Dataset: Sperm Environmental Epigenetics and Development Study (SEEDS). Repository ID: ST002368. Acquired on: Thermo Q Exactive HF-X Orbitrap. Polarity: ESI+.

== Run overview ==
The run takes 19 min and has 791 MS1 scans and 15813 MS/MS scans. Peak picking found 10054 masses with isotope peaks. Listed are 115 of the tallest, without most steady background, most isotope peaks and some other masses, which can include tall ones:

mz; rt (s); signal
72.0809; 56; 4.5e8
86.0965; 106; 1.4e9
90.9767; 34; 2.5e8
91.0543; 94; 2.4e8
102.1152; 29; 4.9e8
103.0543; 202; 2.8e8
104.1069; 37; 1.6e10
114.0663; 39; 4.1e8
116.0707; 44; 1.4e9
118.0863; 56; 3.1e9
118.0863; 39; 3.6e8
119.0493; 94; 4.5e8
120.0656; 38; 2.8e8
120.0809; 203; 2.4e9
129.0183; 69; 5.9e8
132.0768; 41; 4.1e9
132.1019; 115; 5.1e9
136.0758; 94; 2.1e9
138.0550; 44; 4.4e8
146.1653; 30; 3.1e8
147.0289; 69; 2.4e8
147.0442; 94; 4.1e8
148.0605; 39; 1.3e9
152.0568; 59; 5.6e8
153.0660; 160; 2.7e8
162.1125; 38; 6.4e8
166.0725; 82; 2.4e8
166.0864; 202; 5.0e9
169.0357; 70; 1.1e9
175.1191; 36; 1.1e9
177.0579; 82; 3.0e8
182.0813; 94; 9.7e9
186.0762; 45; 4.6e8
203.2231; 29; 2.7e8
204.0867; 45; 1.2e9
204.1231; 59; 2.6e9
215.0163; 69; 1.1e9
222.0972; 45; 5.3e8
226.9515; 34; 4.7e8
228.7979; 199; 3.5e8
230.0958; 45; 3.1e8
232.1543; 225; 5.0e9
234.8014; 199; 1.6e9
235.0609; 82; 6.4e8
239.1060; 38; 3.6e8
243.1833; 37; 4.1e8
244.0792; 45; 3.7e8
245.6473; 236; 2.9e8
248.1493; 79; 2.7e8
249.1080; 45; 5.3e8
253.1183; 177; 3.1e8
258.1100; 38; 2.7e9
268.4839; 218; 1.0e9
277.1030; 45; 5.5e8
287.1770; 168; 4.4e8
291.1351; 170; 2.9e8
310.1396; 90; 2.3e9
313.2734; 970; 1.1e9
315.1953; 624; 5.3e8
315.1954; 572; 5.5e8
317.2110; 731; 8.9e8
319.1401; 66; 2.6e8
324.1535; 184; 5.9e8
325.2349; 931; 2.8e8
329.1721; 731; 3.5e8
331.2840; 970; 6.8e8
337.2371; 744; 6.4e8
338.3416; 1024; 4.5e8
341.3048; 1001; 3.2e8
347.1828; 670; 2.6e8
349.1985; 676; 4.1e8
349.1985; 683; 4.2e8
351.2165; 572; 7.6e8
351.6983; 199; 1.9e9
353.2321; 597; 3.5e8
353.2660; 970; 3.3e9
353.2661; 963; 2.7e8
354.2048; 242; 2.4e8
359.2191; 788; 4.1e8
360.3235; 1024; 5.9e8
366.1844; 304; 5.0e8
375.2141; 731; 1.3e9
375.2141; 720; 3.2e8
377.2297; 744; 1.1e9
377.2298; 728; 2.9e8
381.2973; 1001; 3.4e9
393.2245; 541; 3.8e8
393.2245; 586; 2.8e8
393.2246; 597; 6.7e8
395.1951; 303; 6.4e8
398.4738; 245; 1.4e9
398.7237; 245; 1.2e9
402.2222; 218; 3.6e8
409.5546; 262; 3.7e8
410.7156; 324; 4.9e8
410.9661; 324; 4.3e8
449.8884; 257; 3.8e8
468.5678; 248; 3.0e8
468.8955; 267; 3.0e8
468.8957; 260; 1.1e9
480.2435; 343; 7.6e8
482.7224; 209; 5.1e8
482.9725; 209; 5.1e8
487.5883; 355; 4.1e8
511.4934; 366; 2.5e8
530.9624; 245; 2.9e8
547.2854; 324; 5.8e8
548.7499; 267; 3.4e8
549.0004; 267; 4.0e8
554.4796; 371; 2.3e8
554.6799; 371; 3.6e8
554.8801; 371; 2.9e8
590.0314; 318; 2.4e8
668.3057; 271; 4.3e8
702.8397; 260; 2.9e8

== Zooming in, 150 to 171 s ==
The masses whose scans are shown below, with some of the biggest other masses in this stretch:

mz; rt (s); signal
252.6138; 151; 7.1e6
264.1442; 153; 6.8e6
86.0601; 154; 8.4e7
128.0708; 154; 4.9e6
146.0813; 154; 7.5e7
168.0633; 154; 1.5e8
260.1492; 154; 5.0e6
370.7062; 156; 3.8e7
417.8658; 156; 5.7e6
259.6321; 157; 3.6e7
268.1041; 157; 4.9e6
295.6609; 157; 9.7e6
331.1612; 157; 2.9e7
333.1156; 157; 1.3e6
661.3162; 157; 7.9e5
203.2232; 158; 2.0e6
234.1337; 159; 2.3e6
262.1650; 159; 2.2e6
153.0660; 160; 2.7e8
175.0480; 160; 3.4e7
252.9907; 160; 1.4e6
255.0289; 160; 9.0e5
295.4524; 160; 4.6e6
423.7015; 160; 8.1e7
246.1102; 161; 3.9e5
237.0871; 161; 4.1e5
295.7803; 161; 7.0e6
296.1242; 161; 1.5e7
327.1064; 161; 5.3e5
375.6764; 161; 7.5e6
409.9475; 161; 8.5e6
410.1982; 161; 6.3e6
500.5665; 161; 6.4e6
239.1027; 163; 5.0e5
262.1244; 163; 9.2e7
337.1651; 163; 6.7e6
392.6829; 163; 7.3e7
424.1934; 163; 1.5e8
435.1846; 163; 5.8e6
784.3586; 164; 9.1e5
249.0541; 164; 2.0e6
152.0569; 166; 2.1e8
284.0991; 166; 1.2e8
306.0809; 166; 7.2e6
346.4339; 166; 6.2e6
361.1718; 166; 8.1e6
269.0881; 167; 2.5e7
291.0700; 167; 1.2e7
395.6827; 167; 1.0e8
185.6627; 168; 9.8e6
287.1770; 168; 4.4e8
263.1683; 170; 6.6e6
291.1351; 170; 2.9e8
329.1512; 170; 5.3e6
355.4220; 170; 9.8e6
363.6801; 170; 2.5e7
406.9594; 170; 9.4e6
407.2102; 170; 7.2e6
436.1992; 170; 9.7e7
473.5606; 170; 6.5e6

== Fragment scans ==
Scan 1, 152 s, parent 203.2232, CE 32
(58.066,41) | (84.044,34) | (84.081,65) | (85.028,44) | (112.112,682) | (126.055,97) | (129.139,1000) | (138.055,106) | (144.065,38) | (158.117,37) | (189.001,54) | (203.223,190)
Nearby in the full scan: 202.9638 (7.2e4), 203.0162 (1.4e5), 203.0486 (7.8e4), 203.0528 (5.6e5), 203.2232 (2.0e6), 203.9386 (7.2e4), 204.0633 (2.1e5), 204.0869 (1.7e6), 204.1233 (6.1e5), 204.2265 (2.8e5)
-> Putatively Spermine (C10H26N4, [M+H]+): NCCCNCCCCNCCCN.
Peak assignments:
203.223 = C10H27N4+ (precursor)
129.139 = C7H17N2+ (piece *CCCCNCCCN)
84.081 = C5H10N+
58.066 = C3H8N+

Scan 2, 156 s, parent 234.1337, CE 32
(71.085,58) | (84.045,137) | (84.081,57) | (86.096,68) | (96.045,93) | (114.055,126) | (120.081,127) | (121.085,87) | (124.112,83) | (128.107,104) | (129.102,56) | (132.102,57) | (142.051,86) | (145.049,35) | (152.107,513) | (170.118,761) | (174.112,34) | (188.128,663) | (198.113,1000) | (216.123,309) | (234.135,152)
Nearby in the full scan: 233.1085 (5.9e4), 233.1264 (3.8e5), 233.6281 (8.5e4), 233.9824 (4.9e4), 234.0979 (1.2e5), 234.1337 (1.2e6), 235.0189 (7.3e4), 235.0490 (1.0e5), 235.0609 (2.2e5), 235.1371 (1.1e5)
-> Ion C10H20NO5+, likely [M+H]+ of C10H19NO5; structure open. Estimated probability 0.98.
Possible structures for C10H19NO5 [M+H]+ (probability):
10% O=C(O)CCC(NCCCCCO)C(=O)O (in silico)
6% CC(C)CC(NC(C(=O)O)C(C)O)C(=O)O
84% other
Peak assignments:
234.135 = C10H20NO5+ (precursor)
216.123 = C10H18NO4+ loss of H2O
198.113 = C10H16NO3+ loss of 2 H2O
188.128 = C9H18NO3+ loss of CH2O2
170.118 = C9H16NO2+ loss of CH2O2 + H2O
152.107 = C9H14NO+
132.102 = C6H14NO2+
128.107 = C7H14NO+
124.112 = C8H14N+
120.081 = C8H10N+
114.055 = C5H8NO2+
96.045 = C5H6NO+
86.096 = C5H12N+
84.081 = C5H10N+
84.045 = C4H6NO+
71.085 = C5H11+

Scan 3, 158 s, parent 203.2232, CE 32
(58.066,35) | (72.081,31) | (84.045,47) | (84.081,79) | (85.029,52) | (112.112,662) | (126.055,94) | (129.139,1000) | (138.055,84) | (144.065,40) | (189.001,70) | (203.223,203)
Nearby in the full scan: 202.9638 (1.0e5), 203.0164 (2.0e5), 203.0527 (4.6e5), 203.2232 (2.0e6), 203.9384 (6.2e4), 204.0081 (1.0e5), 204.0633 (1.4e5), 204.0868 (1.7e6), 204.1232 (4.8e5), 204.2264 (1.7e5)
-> Level 2: Spermine | C10H26N4 | [M+H]+ | NCCCNCCCCNCCCN.
Peak assignments:
203.223 = C10H27N4+ (precursor)
129.139 = C7H17N2+ (piece *CCCCNCCCN)
84.081 = C5H10N+
72.081 = C4H10N+
58.066 = C3H8N+

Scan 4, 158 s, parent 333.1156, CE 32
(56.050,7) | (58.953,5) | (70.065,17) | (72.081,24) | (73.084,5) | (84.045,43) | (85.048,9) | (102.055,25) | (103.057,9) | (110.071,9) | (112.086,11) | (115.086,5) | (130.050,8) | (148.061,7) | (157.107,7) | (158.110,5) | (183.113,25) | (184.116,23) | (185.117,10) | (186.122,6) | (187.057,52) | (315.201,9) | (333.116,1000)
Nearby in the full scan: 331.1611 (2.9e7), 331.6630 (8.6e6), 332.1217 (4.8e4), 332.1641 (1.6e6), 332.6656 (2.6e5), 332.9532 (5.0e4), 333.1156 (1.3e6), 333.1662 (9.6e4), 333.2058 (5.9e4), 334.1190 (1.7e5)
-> Losses from the precursor: C6H10O4 to 187.057. Low-mass fragments fit 148.061 C5H10NO4+, 130.050 C5H8NO3+, 115.086 C5H11N2O+, 110.071 C5H8N3+, 102.055 C4H8NO2+, 84.045 C4H6NO+, 72.081 C4H10N+, 70.065 C4H8N+, 56.050 C3H6N+. Often a marker: 110.071 (histidine immonium), 84.045 (glutamate or glutamine fragment), 70.065 (proline immonium); isomers are possible.

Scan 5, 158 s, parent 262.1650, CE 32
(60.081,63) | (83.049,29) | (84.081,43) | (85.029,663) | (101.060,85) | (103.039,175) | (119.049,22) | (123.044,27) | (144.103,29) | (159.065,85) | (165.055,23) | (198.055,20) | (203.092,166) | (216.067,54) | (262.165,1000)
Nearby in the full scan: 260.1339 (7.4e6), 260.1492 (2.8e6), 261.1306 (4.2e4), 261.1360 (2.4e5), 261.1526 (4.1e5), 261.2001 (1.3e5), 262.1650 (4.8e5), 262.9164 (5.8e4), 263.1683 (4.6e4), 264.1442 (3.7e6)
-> CAR 5:0;O, C12H23NO5, [M+H]+; acylcarnitine by its class-specific fragments.
Peak assignments:
262.165 = C12H24NO5+ (precursor)
203.092 = C9H15O5+ loss of C3H9N
159.065 = C7H11O4+
144.103 = C7H14NO2+
123.044 = C7H7O2+
103.039 = C4H7O3+
101.060 = C5H9O2+
85.029 = C4H5O2+
84.081 = C5H10N+
83.049 = C5H7O+
60.081 = C3H10N+

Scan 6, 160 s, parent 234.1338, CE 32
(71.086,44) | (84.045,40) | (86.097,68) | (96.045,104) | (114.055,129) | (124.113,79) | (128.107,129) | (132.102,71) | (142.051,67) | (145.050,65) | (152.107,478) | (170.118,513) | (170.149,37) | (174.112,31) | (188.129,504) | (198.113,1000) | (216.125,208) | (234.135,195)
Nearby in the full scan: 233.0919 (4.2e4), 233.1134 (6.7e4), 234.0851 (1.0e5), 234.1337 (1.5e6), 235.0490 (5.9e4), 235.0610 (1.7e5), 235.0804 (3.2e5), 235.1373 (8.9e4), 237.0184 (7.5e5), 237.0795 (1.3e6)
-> Ion C10H20NO5+, likely [M+H]+ of C10H19NO5; structure open. Estimated probability 0.97. Class: Carboxylic acids and derivatives.
Possible structures for C10H19NO5 [M+H]+ (probability):
10% O=C(O)CCC(NCCCCCO)C(=O)O (in silico)
6% CC(C)CC(NC(C(=O)O)C(C)O)C(=O)O
84% other
Peak assignments:
234.135 = C10H20NO5+ (precursor)
198.113 = C10H16NO3+ loss of 2 H2O
188.129 = C9H18NO3+ loss of CH2O2
170.118 = C9H16NO2+ loss of CH2O2 + H2O
152.107 = C9H14NO+
145.050 = C6H9O4+ loss of C4H11NO
132.102 = C6H14NO2+
128.107 = C7H14NO+
124.113 = C8H14N+
114.055 = C5H8NO2+
96.045 = C5H6NO+
86.097 = C5H12N+
84.045 = C4H6NO+
71.086 = C5H11+

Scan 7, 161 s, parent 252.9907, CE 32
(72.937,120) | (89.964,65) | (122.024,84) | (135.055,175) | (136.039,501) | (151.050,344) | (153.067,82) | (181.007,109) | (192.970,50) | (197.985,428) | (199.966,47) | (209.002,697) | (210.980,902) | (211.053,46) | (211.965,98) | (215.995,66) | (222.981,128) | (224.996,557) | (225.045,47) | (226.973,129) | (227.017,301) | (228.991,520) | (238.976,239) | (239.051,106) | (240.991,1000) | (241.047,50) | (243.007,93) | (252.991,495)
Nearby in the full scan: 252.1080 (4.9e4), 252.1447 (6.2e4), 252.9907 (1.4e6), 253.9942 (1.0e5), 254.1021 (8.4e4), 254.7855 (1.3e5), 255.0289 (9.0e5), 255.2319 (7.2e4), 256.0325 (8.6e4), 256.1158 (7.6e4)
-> Probably not a sample metabolite as such: iron adduct ion, FeC8H9N2O4+. Estimated probability 0.83.

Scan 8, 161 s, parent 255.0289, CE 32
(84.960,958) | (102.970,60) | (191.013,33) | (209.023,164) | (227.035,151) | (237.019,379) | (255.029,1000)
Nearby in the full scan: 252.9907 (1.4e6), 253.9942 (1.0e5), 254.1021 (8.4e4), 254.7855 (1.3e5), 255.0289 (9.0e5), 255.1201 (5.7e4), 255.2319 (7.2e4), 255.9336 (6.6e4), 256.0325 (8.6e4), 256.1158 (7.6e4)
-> Probably not a sample metabolite as such: calcium adduct ion, CaC8H11N2O5+. Estimated probability 0.51.

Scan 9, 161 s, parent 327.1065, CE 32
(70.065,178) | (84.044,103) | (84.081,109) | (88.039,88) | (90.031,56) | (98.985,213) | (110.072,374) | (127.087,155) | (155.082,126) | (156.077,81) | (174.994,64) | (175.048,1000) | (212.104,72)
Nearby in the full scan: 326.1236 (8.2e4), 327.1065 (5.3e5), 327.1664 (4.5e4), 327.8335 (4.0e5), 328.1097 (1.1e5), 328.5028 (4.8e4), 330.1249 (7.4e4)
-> Low-mass fragments fit 156.077 C6H10N3O2+, 155.082 C7H11N2O2+, 127.087 C6H11N2O+, 110.072 C5H8N3+, 84.081 C5H10N+, 84.044 C4H6NO+, 70.065 C4H8N+. Often a marker: 110.072 (histidine immonium), 70.065 (proline immonium); isomers are possible. Candidate ion formulas, none certain: C14H16N4NaO4+ 0.14.

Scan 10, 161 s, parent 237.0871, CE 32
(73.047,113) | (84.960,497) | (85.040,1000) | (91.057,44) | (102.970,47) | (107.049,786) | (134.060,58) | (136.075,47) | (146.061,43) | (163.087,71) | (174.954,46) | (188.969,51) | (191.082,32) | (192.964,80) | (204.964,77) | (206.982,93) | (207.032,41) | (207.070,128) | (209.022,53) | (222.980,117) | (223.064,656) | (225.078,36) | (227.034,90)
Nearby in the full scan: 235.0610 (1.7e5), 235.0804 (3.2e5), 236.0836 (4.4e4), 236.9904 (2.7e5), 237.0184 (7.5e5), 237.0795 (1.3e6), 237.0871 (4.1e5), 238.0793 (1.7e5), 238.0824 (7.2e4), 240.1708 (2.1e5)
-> Low-mass fragments fit 107.049 C7H7O+, 85.040 C3H5N2O+. The spectrum may be mixed.

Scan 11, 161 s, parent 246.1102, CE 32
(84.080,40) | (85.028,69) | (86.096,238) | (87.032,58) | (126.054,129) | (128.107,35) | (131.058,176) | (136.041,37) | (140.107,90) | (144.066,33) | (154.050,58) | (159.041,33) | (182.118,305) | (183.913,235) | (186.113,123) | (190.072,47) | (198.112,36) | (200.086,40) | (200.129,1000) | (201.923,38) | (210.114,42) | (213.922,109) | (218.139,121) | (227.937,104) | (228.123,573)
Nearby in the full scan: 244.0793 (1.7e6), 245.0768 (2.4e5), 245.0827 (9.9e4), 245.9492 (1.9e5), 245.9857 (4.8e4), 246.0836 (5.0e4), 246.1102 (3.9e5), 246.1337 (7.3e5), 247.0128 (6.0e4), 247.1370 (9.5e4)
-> Ion formula C12H17NNaO3+; adduct and structure open. This ion alone may not settle the call. Some main peaks are unassigned, so the spectrum may be mixed. The spectrum may be mixed.

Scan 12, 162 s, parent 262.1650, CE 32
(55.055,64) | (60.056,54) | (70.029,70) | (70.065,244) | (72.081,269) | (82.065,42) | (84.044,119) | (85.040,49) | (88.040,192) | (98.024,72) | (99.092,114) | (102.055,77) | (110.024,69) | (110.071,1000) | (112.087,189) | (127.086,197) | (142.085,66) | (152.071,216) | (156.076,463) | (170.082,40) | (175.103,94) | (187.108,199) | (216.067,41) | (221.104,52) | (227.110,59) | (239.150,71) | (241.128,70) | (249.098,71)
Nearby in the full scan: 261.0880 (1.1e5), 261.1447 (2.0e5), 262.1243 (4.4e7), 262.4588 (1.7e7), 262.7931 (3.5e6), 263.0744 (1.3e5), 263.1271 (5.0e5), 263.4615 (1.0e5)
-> Ion formula C12H24NO5+; adduct and structure open. This scan alone may not settle the call. The spectrum may be mixed.

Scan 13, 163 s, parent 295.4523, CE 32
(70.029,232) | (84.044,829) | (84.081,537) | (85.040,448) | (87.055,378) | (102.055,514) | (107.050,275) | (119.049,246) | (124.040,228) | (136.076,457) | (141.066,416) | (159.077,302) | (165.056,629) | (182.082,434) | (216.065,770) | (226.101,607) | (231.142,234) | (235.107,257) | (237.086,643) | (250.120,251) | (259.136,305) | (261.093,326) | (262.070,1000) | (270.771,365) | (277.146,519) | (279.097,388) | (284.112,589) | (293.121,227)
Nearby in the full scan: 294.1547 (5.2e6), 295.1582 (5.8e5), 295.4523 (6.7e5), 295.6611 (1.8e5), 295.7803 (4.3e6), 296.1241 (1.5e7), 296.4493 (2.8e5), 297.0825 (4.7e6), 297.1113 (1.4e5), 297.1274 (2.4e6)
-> Low-mass fragments fit 87.055 C3H7N2O+, 85.040 C3H5N2O+, 84.081 C5H10N+, 84.044 C4H6NO+, 70.029 C3H4NO+. Often a marker: 84.081 (lysine or pipecolate immonium), 84.044 (glutamate or glutamine fragment); isomers are possible. The spectrum may be mixed.

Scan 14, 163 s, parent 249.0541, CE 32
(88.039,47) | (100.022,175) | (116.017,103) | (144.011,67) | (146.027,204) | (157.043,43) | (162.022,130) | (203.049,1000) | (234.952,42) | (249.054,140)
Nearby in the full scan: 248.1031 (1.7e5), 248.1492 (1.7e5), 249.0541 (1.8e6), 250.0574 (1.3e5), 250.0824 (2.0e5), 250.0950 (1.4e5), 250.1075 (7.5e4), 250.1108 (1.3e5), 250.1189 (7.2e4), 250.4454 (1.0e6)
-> Ion C8H13N2O5S+, likely [M+H]+ of C8H12N2O5S; structure open. Estimated probability 0.97. Class: Carboxylic acids and derivatives.
Possible structures for C8H12N2O5S [M+H]+ (probability):
8% O=C(O)CNC(=O)C1CSCC(C(=O)O)N1 (in silico)
7% CC1(C(=O)O)NC(C(=O)NCC(=O)O)CS1 (in silico)
85% other
Peak assignments:
249.054 = C8H13N2O5S+ (precursor)
203.049 = C7H11N2O3S+ loss of CH2O2
162.022 = C5H8NO3S+ loss of C3H5NO2
157.043 = C6H9N2OS+ loss of C2H4O4
146.027 = C5H8NO2S+
144.011 = C5H6NO2S+
116.017 = C4H6NOS+
100.022 = C4H6NS+
88.039 = C3H6NO2+

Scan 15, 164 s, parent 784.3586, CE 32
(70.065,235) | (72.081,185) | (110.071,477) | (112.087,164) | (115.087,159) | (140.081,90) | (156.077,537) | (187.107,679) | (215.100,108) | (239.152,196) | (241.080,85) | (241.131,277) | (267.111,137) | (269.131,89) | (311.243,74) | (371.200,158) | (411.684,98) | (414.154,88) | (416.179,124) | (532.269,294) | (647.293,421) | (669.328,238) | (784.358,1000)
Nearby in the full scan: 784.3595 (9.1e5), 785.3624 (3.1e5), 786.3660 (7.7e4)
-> Ion C31H50N11O13+, likely [M+H]+ of C31H49N11O13; structure open. Estimated probability 0.90.
Possible structures for C31H49N11O13 [M+H]+ (probability):
21% CC(C)C(NC(=O)C(N)CC(=O)O)C(=O)NC(CCCNC(=N)N)C(=O)NC(CCC(=O)O)C(=O)NC(CCC(=O)O)C(=O)NC(Cc1cnc[nH]1)C(=O)O (in silico)
79% other
Peak assignments:
784.358 = C31H50N11O13+ (precursor)
311.243 = C12H27N10+
267.111 = C12H11N8+
239.152 = C13H21NO3+•
187.107 = C8H15N2O3+
156.077 = C6H10N3O2+
115.087 = C5H11N2O+
112.087 = C5H10N3+
110.071 = C5H8N3+
72.081 = C4H10N+
70.065 = C4H8N+

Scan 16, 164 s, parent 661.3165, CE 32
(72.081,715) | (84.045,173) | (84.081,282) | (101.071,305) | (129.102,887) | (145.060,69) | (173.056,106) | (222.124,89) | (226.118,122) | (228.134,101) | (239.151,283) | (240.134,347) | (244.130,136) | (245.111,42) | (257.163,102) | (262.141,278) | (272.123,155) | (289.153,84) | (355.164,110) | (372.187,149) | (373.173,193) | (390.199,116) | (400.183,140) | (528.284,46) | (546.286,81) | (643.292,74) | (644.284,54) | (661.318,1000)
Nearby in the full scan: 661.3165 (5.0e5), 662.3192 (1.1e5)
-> Ion C26H45N8O12+, likely [M+H]+ of C26H44N8O12; structure open. Estimated probability 0.98. Class: Carboxylic acids and derivatives.
Possible structures for C26H44N8O12 [M+H]+ (probability):
11% CC(C)C(NC(=O)CNC(=O)C(N)CC(=O)O)C(=O)NC(CCC(N)=O)C(=O)NC(CCCCN)C(=O)NC(CC(=O)O)C(=O)O (in silico)
89% other
Peak assignments:
661.318 = C26H45N8O12+ (precursor)
390.199 = C15H28N5O7+
373.173 = C15H25N4O7+
355.164 = C16H19N8O2+
289.153 = C12H17N8O+
272.123 = C9H16N6O4+•
240.134 = C11H18N3O3+
239.151 = C11H19N4O2+
228.134 = C10H18N3O3+
226.118 = C10H16N3O3+
222.124 = C11H16N3O2+
173.056 = C6H9N2O4+
145.060 = C5H9N2O3+
129.102 = C6H13N2O+
101.071 = C4H9N2O+
84.081 = C5H10N+
84.045 = C4H6NO+
72.081 = C4H10N+

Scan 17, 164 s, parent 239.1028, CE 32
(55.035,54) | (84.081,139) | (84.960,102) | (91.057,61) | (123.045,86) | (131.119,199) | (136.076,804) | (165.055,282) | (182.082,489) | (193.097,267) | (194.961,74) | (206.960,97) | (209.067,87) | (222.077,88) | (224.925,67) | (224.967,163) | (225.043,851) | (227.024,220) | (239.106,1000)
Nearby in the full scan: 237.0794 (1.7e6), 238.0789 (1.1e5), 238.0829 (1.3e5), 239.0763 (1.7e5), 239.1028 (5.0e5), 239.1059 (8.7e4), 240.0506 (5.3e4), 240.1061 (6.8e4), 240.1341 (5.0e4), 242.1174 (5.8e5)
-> Losses from the precursor: NH3 to 222.077, CH2O2 to 193.097. Low-mass fragments fit 136.076 C8H10NO+, 123.045 C7H7O2+, 84.081 C5H10N+. Often a marker: 136.076 (tyrosine immonium), 84.081 (lysine or pipecolate immonium); isomers are possible.

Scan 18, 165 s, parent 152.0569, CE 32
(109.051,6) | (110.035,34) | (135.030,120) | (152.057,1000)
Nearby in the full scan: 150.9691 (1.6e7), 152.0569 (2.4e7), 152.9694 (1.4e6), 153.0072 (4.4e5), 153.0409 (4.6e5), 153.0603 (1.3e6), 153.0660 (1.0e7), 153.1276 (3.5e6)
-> Ion formula C5H6N5O+; adduct and structure open. Estimated probability 1.00. Class: Imidazopyrimidines.
Peak assignments:
152.057 = C5H6N5O+ (precursor)
135.030 = C5H3N4O+ loss of NH3
110.035 = C4H4N3O+ loss of CH2N2
109.051 = C4H5N4+ loss of HNCO

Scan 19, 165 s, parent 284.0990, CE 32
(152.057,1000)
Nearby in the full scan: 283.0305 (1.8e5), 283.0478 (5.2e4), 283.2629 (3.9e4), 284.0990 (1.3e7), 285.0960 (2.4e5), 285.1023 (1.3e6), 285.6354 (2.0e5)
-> Ion C10H14N5O5+, likely [M+H]+ of C10H13N5O5; structure open. Estimated probability 0.97.
Possible structures for C10H13N5O5 [M+H]+ (probability):
28% Guanosine, Nc1nc2c(ncn2C2OC(CO)C(O)C2O)c(=O)[nH]1
4% Crotonoside, Nc1nc(O)nc2c1ncn2C1OC(CO)C(O)C1O
68% other
Peak assignments:
152.057 = C5H6N5O+

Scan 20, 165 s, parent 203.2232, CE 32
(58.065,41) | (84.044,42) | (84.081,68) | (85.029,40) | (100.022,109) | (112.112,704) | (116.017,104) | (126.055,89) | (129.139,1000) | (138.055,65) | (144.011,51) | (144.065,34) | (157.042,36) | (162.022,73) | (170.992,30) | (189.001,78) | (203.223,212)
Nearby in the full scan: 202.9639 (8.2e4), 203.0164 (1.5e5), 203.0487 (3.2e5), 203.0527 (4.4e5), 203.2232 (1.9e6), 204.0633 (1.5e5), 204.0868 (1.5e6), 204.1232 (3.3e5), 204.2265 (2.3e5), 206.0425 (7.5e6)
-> Likely Spermine, NCCCNCCCCNCCCN (C10H26N4, [M+H]+). Estimated probability 0.89. Class: Organonitrogen compounds.
Possible structures for C10H26N4 [M+H]+ (probability):
89% Spermine, NCCCNCCCCNCCCN
11% other
Peak assignments:
203.223 = C10H27N4+ (precursor)
129.139 = C7H17N2+ (piece *CCCCNCCCN)
84.081 = C5H10N+
58.065 = C3H8N+

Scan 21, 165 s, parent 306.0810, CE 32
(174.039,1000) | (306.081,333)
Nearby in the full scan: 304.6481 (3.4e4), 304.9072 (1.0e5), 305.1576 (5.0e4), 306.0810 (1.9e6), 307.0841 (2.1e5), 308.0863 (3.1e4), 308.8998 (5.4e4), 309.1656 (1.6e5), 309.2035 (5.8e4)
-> Appears at about the same time as scan 19, and the two masses fit one molecule, C10H13N5O5, as [M+H]+ there and [M+Na]+ here. That would make the ion C10H13N5NaO5+.
Peak assignments:
306.081 = C10H13N5NaO5+ (precursor)
174.039 = C5H5N5NaO+

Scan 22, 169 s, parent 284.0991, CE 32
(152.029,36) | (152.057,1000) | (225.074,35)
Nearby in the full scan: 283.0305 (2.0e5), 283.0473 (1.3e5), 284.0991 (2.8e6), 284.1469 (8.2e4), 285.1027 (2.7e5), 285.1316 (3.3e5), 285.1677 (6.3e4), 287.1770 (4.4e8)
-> Ion formula C10H14N5O5+; adduct and structure open. Estimated probability 0.92.
Possible structures for C10H13N5O5 [M+H]+ (probability):
36% Guanosine, Nc1nc2c(ncn2C2OC(CO)C(O)C2O)c(=O)[nH]1
4% Crotonoside, Nc1nc(O)nc2c1ncn2C1OC(CO)C(O)C1O
60% other
Peak assignments:
152.057 = C5H6N5O+

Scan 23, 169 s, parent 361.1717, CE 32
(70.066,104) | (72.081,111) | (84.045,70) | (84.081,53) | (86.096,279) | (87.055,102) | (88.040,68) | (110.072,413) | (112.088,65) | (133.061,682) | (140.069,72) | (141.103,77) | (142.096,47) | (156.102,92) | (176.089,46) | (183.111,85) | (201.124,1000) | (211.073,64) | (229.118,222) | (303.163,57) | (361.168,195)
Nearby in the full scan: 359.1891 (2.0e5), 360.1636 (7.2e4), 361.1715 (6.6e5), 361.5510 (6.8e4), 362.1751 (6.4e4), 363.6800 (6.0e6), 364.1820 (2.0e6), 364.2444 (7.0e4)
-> Ion C14H25N4O7+, likely [M+H]+ of C14H24N4O7; structure open. Estimated probability 0.97.
Peak assignments:
229.118 = C10H17N2O4+
201.124 = C9H17N2O3+
156.102 = C8H14NO2+
141.103 = C7H13N2O+
133.061 = C4H9N2O3+
112.088 = C5H10N3+
110.072 = C5H8N3+
88.040 = C3H6NO2+
87.055 = C3H7N2O+
86.096 = C5H12N+
84.081 = C5H10N+
84.045 = C4H6NO+
72.081 = C4H10N+
70.066 = C4H8N+

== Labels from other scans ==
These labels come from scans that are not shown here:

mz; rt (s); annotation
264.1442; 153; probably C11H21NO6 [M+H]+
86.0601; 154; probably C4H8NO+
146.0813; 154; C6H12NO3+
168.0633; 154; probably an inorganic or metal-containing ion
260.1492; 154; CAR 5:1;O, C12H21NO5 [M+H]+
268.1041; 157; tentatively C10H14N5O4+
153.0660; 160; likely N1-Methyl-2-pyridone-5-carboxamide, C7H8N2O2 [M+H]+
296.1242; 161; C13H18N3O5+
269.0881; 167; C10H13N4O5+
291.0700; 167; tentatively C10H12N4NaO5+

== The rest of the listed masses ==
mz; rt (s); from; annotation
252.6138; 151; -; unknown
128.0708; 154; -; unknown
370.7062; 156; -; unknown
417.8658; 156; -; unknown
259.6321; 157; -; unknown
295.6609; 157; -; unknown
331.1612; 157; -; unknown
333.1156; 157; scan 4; unknown
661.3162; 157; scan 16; probably C26H44N8O12 [M+H]+
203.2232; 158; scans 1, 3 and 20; putatively Spermine, C10H26N4 [M+H]+
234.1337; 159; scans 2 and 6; probably C10H19NO5 [M+H]+
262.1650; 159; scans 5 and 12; CAR 5:0;O, C12H23NO5 [M+H]+
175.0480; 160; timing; probably [M+Na]+ of the molecule that gives 153.0660 (likely N1-Methyl-2-pyridone-5-carboxamide)
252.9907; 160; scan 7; probably an iron adduct ion
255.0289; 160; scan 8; probably a calcium adduct ion
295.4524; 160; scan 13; unknown
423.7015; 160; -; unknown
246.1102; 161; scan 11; probably C12H17NNaO3+ (the spectrum may be mixed)
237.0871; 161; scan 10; unknown
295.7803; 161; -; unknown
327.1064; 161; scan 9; unknown
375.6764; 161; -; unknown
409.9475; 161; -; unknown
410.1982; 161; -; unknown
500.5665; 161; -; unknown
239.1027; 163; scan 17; unknown
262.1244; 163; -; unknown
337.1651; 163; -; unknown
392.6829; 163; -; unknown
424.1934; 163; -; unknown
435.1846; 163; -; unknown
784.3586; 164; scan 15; probably C31H49N11O13 [M+H]+
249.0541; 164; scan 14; probably C8H12N2O5S [M+H]+
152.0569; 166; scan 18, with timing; C5H6N5O+, probably an in-source fragment of the molecule that gives 284.0991 (C10H13N5O5)
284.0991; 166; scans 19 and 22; probably C10H13N5O5 [M+H]+
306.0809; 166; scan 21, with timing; probably [M+Na]+ of the molecule that gives 284.0991 (C10H13N5O5)
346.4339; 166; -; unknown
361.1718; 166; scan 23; probably C14H24N4O7 [M+H]+
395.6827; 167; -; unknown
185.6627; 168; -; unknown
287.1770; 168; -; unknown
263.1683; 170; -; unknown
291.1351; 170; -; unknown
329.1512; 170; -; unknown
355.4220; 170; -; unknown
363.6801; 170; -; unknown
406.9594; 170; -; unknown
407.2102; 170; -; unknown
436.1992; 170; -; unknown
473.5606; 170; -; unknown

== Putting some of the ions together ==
- At 160 s, 2 masses probably come from one molecule, likely N1-Methyl-2-pyridone-5-carboxamide (C7H8N2O2): 153.0660 [M+H]+ and 175.0480 [M+Na]+.
- At 166 s, 3 masses probably come from one molecule, C10H13N5O5: 284.0991 [M+H]+, 306.0809 [M+Na]+ and 152.0569 fragment.